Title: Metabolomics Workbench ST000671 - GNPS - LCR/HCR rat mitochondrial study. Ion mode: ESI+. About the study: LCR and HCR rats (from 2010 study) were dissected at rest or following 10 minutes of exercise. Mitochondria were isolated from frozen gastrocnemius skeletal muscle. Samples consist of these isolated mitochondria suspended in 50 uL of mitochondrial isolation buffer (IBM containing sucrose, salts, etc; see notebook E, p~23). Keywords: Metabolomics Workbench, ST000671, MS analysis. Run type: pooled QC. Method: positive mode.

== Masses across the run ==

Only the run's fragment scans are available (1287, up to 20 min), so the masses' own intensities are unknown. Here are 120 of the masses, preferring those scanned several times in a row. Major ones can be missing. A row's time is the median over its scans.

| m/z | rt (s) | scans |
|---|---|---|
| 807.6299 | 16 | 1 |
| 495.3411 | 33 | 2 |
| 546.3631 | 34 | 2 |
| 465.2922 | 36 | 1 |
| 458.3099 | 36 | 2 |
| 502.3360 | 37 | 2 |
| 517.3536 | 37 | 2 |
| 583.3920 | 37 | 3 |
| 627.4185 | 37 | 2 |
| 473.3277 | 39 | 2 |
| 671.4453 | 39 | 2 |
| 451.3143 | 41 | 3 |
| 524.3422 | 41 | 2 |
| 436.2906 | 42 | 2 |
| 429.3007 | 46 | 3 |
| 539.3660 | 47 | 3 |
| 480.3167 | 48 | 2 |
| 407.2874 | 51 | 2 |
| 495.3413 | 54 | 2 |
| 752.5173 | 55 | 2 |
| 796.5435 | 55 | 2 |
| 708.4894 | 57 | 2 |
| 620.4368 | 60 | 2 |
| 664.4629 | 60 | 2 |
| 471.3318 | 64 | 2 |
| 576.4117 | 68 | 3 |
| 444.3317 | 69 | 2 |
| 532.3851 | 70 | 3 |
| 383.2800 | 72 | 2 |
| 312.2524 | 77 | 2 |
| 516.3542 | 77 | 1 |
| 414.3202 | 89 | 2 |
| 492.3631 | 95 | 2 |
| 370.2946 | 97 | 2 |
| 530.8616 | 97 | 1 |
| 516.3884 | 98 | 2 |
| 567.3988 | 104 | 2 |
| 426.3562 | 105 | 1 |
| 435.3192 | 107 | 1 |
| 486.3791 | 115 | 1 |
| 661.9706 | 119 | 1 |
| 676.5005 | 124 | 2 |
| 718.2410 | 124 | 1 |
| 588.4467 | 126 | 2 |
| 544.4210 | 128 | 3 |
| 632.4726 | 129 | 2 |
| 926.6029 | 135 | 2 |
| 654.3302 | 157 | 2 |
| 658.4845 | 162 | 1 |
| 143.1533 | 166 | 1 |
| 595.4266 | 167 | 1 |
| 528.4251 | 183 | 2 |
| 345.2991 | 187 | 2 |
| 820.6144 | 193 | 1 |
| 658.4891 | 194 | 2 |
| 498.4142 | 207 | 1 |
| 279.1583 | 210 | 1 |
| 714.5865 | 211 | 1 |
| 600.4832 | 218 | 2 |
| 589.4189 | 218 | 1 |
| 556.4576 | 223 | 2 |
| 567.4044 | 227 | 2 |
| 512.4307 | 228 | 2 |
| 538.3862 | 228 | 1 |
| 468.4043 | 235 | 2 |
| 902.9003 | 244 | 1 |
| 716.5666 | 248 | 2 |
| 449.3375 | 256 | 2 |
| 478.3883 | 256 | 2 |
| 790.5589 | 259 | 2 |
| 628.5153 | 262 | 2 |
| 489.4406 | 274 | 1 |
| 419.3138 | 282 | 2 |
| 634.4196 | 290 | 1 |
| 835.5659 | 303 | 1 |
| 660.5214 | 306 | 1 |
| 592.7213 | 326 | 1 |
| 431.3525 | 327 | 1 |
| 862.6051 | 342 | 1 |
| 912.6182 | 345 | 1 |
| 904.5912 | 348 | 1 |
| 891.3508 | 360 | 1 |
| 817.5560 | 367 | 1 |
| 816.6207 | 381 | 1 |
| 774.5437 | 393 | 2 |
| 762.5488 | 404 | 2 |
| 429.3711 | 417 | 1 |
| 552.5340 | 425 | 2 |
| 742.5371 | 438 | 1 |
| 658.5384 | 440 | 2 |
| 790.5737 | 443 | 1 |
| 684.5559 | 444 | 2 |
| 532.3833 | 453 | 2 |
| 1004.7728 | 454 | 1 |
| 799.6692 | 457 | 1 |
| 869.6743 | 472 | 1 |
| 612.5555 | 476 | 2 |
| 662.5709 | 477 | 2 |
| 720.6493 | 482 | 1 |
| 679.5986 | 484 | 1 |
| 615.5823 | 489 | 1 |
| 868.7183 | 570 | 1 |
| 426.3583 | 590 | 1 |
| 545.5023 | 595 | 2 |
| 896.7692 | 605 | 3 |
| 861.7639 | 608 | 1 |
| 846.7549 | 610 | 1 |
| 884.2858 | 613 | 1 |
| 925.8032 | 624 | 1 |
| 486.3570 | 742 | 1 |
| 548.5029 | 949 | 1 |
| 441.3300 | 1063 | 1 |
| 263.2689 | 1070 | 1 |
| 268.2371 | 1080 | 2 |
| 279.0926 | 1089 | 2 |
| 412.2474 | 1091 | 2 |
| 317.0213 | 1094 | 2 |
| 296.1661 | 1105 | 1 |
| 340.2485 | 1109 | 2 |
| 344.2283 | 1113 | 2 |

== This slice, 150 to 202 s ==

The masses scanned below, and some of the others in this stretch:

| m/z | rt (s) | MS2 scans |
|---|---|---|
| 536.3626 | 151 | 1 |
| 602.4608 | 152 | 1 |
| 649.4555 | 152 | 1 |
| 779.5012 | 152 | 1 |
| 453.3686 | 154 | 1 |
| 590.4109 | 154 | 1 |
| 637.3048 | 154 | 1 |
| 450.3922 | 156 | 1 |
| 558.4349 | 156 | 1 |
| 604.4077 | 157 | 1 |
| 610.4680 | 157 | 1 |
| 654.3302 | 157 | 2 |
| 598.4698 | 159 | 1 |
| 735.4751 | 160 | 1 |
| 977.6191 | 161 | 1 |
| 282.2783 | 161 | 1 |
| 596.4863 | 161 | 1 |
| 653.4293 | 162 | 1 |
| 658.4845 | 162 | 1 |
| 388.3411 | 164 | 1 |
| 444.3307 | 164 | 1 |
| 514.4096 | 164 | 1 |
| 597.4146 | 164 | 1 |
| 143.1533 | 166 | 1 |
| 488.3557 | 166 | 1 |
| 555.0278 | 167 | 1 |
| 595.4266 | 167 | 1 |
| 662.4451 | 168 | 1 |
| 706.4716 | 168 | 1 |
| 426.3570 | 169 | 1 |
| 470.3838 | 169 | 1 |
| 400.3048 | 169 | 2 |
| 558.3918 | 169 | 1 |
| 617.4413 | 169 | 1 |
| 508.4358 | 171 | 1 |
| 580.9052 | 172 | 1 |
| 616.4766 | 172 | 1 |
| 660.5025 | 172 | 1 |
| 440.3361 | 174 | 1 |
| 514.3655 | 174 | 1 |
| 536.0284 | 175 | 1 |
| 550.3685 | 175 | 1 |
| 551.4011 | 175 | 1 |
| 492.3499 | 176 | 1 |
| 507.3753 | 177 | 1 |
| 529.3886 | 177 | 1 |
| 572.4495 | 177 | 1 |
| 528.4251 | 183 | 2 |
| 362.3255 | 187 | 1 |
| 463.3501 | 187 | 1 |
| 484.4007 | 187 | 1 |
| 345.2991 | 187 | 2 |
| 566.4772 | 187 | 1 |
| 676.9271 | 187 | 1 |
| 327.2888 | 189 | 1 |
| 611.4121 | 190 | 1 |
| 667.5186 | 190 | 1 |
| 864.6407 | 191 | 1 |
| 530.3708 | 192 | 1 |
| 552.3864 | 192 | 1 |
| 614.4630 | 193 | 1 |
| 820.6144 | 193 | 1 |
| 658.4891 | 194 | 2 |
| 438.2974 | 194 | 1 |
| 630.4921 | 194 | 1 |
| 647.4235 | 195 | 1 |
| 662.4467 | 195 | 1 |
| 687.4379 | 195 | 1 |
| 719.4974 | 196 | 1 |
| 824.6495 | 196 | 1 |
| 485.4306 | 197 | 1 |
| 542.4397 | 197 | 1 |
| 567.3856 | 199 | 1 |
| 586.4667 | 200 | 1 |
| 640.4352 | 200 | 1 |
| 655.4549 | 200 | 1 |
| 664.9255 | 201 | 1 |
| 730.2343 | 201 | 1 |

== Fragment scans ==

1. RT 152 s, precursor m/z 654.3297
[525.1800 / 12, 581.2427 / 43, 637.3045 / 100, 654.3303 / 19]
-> [M+NH4]+ of C33H50O8P2; best candidate, uncertain: CC(C)(C)c1ccc(OP2(=O)OCC3(CO2)COP(=O)(Oc2ccc(C(C)(C)C)cc2C(C)(C)C)OC3)c(C(C)(C)C)c1. Estimated probability 0.63.
Possible structures for C33H50O8P2 [M+NH4]+ (probability): CC(C)(C)c1ccc(OP2(=O)OCC3(CO2)COP(=O)(Oc2ccc(C(C)(C)C)cc2C(C)(C)C)OC3)c(C(C)(C)C)c1: 63% | other: 37%
Fragment ions: 525.1800 C25H35O8P2+ | 581.2427 C29H43O8P2+ | 637.3045 C33H51O8P2+ | 654.3303 C33H54NO8P2+ precursor

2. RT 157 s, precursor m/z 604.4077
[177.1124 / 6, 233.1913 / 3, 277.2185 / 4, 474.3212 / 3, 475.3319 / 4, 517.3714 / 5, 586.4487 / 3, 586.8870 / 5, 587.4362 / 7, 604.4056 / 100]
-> Ion formula probably C28H62NO10S+. This spectrum alone may not be enough to confirm it.

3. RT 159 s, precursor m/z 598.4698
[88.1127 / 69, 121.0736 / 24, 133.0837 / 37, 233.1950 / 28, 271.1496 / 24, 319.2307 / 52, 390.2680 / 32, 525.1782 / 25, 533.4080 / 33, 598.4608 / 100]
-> Fragments with one fitting formula: 88.1127 C5H14N+.

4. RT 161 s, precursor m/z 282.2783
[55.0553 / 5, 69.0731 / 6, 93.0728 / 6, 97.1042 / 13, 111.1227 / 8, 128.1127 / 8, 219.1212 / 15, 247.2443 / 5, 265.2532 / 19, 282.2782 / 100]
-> Ion formula probably C18H36NO+.

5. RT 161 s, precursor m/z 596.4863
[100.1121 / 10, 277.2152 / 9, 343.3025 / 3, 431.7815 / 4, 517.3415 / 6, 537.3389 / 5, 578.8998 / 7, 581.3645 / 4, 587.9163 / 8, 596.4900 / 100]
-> Fragments with one fitting formula: 100.1121 C6H14N+.

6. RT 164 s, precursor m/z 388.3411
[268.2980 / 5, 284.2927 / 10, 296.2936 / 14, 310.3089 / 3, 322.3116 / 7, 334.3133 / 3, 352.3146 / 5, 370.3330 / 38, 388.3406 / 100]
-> Ion C22H46NO4+, likely [M+H]+ of C22H45NO4; structure open. Estimated probability 0.80.
Fragment ions: 296.2936 C19H38NO+ | 310.3089 C20H40NO+ | 322.3116 C21H40NO+ | 370.3330 C22H44NO3+ | 388.3406 C22H46NO4+ precursor

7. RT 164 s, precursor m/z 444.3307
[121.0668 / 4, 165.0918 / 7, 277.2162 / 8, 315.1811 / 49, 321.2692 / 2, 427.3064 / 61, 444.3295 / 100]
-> [M+NH4]+ of C24H42O6; a weak lead is CC(C)(C)CC(C)(C)c1ccc(OCCOCCOCCOCCOCCO)cc1 or something close to it. Estimated probability 0.53.
Possible structures for C24H42O6 [M+NH4]+ (probability): CC(C)(C)CC(C)(C)c1ccc(OCCOCCOCCOCCOCCO)cc1: 42% | CCCCCC(C)(C)c1ccc(OCCOCCOCCOCCOCCO)cc1: 5% | other: 53%
Fragment ions: 165.0918 C10H13O2+ | 315.1811 C16H27O6+ | 427.3064 C24H43O6+ | 444.3295 C24H46NO6+ precursor

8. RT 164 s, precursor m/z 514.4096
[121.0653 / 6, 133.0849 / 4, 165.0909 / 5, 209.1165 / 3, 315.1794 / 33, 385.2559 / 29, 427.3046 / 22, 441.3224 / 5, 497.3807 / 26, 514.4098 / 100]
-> Ion C29H56NO6+, likely [M+NH4]+ of C29H52O6; structure open. Estimated probability 0.87.
Fragment ions: 121.0653 C8H9O+ | 165.0909 C10H13O2+ | 209.1165 C12H17O3+ | 315.1794 C16H27O6+ | 427.3046 C24H43O6+ | 441.3224 C25H45O6+ | 514.4098 C29H56NO6+ precursor

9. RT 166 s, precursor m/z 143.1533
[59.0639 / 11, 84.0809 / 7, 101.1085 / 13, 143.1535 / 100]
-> Ion C8H19N2+, likely [M+H]+ of C8H18N2; structure open.

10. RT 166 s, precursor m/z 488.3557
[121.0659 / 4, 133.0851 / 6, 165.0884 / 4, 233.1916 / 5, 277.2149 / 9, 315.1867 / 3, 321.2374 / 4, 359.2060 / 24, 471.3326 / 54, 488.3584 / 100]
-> [M+NH4]+ of C26H46O7; a weak lead is CC(C)(C)CC(C)(C)c1ccc(OCCOCCOCCOCCOCCOCCO)cc1 or something close to it. Estimated probability 0.53.
Possible structures for C26H46O7 [M+NH4]+ (probability): CC(C)(C)CC(C)(C)c1ccc(OCCOCCOCCOCCOCCOCCO)cc1: 46% | other: 54%
Fragment ions: 121.0659 C8H9O+ | 233.1916 C16H25O+ | 359.2060 C18H31O7+ | 471.3326 C26H47O7+ | 488.3584 C26H50NO7+ precursor

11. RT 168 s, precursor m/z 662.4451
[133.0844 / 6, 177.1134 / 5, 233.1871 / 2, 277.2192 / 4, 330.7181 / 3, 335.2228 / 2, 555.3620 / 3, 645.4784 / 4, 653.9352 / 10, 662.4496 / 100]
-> Unassigned.

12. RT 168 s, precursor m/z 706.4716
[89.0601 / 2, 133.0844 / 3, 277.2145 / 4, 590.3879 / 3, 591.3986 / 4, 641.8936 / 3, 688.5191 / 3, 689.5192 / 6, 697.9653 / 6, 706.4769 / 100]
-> Ion formula probably C36H68NO12+. This spectrum alone may not be enough to confirm it.

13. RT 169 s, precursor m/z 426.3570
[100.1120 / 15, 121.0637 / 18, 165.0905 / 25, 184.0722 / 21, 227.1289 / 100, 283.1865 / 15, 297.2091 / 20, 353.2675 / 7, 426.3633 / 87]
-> Ranked ion formulas (unconfirmed): C25H48NO4+ 0.62. Top candidate: [M+H]+ of C25H47NO4. Assuming C25H48NO4+: assigned product ions: 353.2675 C21H37O4+, 227.1289 C12H19O4+, 165.0905 C10H13O2+, 100.1120 C6H14N+.

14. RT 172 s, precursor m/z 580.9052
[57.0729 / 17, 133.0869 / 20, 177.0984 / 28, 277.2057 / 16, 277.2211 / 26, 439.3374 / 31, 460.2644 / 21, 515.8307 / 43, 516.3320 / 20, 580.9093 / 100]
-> Fragments with one fitting formula: 133.0869 C6H13O3+. Commonly read as 133.0869 (polyethylene glycol unit), though other structures fit.

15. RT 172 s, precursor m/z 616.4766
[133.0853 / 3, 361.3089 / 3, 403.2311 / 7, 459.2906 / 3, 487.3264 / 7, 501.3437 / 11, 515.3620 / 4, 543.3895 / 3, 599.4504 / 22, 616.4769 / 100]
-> Ion C34H66NO8+, likely [M+NH4]+ of C34H62O8; structure open. Estimated probability 0.82.
Fragment ions: 403.2311 C20H35O8+ | 487.3264 C26H47O8+ | 501.3437 C27H49O8+ | 543.3895 C30H55O8+ | 599.4504 C34H63O8+ | 616.4769 C34H66NO8+ precursor

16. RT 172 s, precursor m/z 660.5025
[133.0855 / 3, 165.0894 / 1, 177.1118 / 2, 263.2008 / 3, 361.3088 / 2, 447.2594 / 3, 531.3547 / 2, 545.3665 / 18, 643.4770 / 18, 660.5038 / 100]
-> Ion C36H70NO9+, likely [M+NH4]+ of C36H66O9; structure open. Estimated probability 0.82.
Fragment ions: 263.2008 C17H27O2+ | 361.3088 C24H41O2+ | 447.2594 C22H39O9+ | 531.3547 C28H51O9+ | 545.3665 C29H53O9+ | 643.4770 C36H67O9+ | 660.5038 C36H70NO9+ precursor

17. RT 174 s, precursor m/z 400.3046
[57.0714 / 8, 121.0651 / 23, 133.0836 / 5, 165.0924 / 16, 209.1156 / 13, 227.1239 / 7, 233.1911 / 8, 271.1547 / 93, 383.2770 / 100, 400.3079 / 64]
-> Ion formula probably C22H42NO5+. This spectrum alone may not be enough to confirm it.

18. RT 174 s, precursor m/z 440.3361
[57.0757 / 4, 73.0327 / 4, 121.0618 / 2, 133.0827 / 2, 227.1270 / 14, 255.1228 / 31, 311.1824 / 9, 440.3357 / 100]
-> Ranked ion formulas (unconfirmed): C25H46NO5+ 0.49.

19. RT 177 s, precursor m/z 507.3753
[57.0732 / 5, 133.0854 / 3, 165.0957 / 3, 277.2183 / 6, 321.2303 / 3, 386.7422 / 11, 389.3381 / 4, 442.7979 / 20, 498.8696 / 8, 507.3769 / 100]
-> Unknown.

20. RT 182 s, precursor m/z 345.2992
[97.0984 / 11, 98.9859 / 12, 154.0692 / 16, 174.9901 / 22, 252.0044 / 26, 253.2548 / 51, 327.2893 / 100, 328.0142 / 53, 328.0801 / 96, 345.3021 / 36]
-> Composition C20H41O4+; not identified further. A better scan would help confirm this.

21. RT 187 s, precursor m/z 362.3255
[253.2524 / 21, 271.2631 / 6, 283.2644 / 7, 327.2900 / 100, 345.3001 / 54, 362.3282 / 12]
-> Probably MG 17:0, C20H40O4, as [M+NH4]+. Estimated probability 0.83.
Fragment ions: 253.2524 C17H33O+ | 271.2631 C17H35O2+ | 283.2644 C18H35O2+ | 327.2900 C20H39O3+ | 345.3001 C20H41O4+ | 362.3282 C20H44NO4+ precursor

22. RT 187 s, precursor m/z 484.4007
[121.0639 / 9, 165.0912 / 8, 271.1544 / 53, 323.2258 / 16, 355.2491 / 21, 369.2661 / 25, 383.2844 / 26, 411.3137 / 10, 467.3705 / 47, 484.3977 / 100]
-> Ion C28H54NO5+, likely [M+NH4]+ of C28H50O5; structure open. Estimated probability 0.80. Likely class: Benzene and substituted derivatives.
Fragment ions: 121.0639 C8H9O+ | 165.0912 C10H13O2+ | 271.1544 C14H23O5+ | 355.2491 C20H35O5+ | 369.2661 C21H37O5+ | 484.3977 C28H54NO5+ precursor

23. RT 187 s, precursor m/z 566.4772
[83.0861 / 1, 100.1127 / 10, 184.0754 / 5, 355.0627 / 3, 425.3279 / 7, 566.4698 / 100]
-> Ranked ion formulas (unconfirmed): C34H64NO5+ 0.77. Assuming C34H64NO5+: peaks explained: 425.3279 C25H45O5+, 184.0754 C12H10NO+, 83.0861 C6H11+.

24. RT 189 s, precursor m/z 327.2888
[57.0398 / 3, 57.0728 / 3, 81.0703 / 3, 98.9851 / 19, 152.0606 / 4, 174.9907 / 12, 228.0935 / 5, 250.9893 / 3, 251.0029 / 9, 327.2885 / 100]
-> Ion formula probably C20H39O3+. This ion alone may not settle the call.

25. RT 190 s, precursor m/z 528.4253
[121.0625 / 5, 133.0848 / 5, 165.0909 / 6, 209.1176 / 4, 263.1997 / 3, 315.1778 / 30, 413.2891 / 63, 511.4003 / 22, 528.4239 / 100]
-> Ion C30H58NO6+, likely [M+NH4]+ of C30H54O6; structure open. Estimated probability 0.99.
Fragment ions: 165.0909 C10H13O2+ | 209.1176 C12H17O3+ | 263.1997 C17H27O2+ | 413.2891 C23H41O6+ | 511.4003 C30H55O6+ | 528.4239 C30H58NO6+ precursor

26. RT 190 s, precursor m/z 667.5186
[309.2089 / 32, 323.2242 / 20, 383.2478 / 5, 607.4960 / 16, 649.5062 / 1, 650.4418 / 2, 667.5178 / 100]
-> Neutral losses: C2H4O2 to 607.4960. Ranked ion formulas (unconfirmed): C45H67N2O2+ 0.61. Top candidate: [M+H]+ of C45H66N2O2. Assuming C45H67N2O2+: fragments: 649.5062 C45H65N2O+, 607.4960 C43H63N2+, 383.2478 C27H31N2+.

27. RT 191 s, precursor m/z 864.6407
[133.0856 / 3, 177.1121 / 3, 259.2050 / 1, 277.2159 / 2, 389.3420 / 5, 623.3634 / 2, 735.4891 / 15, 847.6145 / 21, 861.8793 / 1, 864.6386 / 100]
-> Ion C46H90NO13+, likely [M+NH4]+ of C46H86O13; structure open. Estimated probability 0.81.
Possible structures for C46H86O13 [M+NH4]+ (probability): CC(C)(C)CC(C)(C)c1ccc(OCCOCCOCCOCCOCCOCCOCCOCCOCCOCCOCCOCCO)c(C(C)(C)CC(C)(C)C)c1 (in silico): 19% | other: 81%
Fragment ions: 259.2050 C18H27O+ | 277.2159 C18H29O2+ | 389.3420 C26H45O2+ | 623.3634 C30H55O13+ | 735.4891 C38H71O13+ | 847.6145 C46H87O13+ | 864.6386 C46H90NO13+ precursor

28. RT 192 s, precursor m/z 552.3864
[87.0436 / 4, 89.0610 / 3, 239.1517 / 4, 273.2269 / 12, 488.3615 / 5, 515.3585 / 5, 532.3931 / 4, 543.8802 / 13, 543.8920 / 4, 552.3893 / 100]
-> Fragments with one fitting formula: 87.0436 C4H7O2+.

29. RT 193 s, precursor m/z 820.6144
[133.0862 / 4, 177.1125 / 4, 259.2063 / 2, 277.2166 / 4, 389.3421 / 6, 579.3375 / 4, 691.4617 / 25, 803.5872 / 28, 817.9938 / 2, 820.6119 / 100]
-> Ion C44H86NO12+, likely [M+NH4]+ of C44H82O12; structure open. Estimated probability 0.80.
Possible structures for C44H82O12 [M+NH4]+ (probability): CC(C)(C)CC(C)(C)c1ccc(OCCOCCOCCOCCOCCOCCOCCOCCOCCOCCOCCO)c(C(C)(C)CC(C)(C)C)c1 (in silico): 15% | other: 85%
Fragment ions: 259.2063 C18H27O+ | 277.2166 C18H29O2+ | 389.3421 C26H45O2+ | 579.3375 C28H51O12+ | 691.4617 C36H67O12+ | 803.5872 C44H83O12+ | 820.6119 C44H86NO12+ precursor

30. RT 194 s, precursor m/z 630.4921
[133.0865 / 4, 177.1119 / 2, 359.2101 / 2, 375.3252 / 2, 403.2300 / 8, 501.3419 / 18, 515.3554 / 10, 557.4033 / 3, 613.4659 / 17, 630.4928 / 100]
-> Ion C35H68NO8+, likely [M+NH4]+ of C35H64O8; structure open. Estimated probability 0.80.
Fragment ions: 501.3419 C27H49O8+ | 515.3554 C28H51O8+ | 557.4033 C31H57O8+ | 613.4659 C35H65O8+ | 630.4928 C35H68NO8+ precursor

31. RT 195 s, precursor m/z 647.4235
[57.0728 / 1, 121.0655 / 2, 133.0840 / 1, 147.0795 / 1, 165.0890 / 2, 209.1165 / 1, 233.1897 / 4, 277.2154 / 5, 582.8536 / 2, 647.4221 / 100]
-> Fragments with one fitting formula: 121.0655 C8H9O+.

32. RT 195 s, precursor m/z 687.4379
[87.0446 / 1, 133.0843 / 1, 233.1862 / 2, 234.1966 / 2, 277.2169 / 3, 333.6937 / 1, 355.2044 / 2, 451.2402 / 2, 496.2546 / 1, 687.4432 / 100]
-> Fragments with one fitting formula: 87.0446 C4H7O2+.

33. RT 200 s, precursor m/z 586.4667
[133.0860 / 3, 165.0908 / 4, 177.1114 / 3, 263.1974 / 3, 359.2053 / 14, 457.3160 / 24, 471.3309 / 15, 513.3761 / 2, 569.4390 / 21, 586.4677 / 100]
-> Ion C33H64NO7+, likely [M+NH4]+ of C33H60O7; structure open. Estimated probability 0.98.
Fragment ions: 165.0908 C10H13O2+ | 359.2053 C18H31O7+ | 457.3160 C25H45O7+ | 471.3309 C26H47O7+ | 513.3761 C29H53O7+ | 569.4390 C33H61O7+ | 586.4677 C33H64NO7+ precursor

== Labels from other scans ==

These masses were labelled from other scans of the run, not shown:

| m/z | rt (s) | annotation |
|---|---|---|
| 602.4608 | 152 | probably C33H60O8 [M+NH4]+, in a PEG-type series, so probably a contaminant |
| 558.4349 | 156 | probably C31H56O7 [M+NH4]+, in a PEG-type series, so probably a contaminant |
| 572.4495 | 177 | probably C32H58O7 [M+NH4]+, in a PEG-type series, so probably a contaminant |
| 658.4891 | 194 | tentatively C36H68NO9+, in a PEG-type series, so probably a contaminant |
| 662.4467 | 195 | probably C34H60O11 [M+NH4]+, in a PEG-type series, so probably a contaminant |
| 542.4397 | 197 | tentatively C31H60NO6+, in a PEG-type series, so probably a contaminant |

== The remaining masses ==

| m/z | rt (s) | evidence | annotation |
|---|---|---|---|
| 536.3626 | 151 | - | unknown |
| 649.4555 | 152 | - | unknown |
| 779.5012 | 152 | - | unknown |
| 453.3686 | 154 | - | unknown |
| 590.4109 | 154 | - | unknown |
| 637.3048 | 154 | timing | probably [M+H]+ of the molecule that gives 654.3302 (C33H50O8P2), usually a lab contaminant |
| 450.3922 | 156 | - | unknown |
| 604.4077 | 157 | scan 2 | tentatively C28H62NO10S+ |
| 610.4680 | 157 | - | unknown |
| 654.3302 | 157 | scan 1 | tentatively CC(C)(C)c1ccc(OP2(=O)OCC3(CO2)COP(=O)(Oc2ccc(C(C)(C)C)cc2C(C)(C)C)OC3)c(C(C)(C)C)c1, C33H50O8P2 [M+NH4]+, usually a lab contaminant |
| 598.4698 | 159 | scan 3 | unknown |
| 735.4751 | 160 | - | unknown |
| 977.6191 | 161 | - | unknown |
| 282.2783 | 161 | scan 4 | tentatively C18H36NO+ |
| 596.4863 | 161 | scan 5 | unknown |
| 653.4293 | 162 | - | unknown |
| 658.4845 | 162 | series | probably an ethoxylated polymer, in a series with steps of C2H4O |
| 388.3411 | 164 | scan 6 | probably C22H45NO4 [M+H]+ |
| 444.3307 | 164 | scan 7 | tentatively CC(C)(C)CC(C)(C)c1ccc(OCCOCCOCCOCCOCCO)cc1 or an isomer, C24H42O6 [M+NH4]+, usually a lab contaminant |
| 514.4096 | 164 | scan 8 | probably C29H52O6 [M+NH4]+, in a PEG-type series, so probably a contaminant |
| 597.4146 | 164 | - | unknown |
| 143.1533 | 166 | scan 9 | probably C8H18N2 [M+H]+ |
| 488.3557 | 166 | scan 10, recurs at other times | tentatively CC(C)(C)CC(C)(C)c1ccc(OCCOCCOCCOCCOCCOCCO)cc1 or an isomer, C26H46O7 [M+NH4]+, usually a lab contaminant (perhaps background, or a peak's tail) |
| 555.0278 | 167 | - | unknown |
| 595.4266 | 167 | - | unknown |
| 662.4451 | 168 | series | probably an ethoxylated polymer, in a series with steps of C2H4O |
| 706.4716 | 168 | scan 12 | tentatively C36H68NO12+, in a PEG-type series, so probably a contaminant |
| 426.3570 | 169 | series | probably an ethoxylated polymer, in a series with steps of C2H4O |
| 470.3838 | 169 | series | probably an ethoxylated polymer, in a series with steps of C2H4O |
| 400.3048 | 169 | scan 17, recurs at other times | tentatively C22H42NO5+ (perhaps background, or a peak's tail) |
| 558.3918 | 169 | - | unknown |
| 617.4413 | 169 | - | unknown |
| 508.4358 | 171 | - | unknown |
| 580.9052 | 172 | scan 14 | unknown |
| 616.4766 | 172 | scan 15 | probably C34H62O8 [M+NH4]+, in a PEG-type series, so probably a contaminant |
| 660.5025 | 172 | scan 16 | probably C36H66O9 [M+NH4]+, in a PEG-type series, so probably a contaminant |
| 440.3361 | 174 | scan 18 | unknown |
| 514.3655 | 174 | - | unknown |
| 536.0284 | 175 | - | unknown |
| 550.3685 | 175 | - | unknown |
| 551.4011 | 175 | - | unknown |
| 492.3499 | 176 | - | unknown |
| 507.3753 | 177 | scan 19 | unknown |
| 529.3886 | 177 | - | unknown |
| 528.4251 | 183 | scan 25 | probably C30H54O6 [M+NH4]+, in a PEG-type series, so probably a contaminant |
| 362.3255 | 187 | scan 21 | likely MG 17:0, C20H40O4 [M+NH4]+ |
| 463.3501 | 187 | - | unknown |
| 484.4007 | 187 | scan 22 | probably C28H50O5 [M+NH4]+, in a PEG-type series, so probably a contaminant |
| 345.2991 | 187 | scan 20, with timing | probably [M+H]+ of the molecule that gives 362.3255 (likely MG 17:0) |
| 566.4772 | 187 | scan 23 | unknown |
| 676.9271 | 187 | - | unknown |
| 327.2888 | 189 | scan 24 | tentatively C20H39O3+ |
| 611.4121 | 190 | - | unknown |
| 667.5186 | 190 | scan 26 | unknown |
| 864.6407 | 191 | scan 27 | probably C46H86O13 [M+NH4]+, in a PEG-type series, so probably a contaminant |
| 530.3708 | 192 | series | probably an ethoxylated polymer, in a series with steps of C2H4O |
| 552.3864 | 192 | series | probably an ethoxylated polymer, in a series with steps of C2H4O |
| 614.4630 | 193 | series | probably an ethoxylated polymer, in a series with steps of C2H4O |
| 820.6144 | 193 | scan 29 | probably C44H82O12 [M+NH4]+, in a PEG-type series, so probably a contaminant |
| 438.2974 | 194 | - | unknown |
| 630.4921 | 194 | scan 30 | probably C35H64O8 [M+NH4]+, in a PEG-type series, so probably a contaminant |
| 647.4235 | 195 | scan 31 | unknown |
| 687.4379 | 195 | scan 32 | unknown |
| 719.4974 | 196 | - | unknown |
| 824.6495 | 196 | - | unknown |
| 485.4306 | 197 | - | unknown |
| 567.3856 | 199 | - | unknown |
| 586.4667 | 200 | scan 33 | probably C33H60O7 [M+NH4]+, in a PEG-type series, so probably a contaminant |
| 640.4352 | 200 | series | probably an ethoxylated polymer, in a series with steps of C2H4O |
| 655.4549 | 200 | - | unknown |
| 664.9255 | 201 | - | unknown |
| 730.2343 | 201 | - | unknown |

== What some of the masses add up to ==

- At 157 s, 2 masses probably come from one molecule, tentatively CC(C)(C)c1ccc(OP2(=O)OCC3(CO2)COP(=O)(Oc2ccc(C(C)(C)C)cc2C(C)(C)C)OC3)c(C(C)(C)C)c1 (C33H50O8P2), usually a lab contaminant: 654.3302 [M+NH4]+ and 637.3048 [M+H]+.
- At 187 s, 2 masses probably come from one molecule, likely MG 17:0 (C20H40O4): 362.3255 [M+NH4]+ and 345.2991 [M+H]+.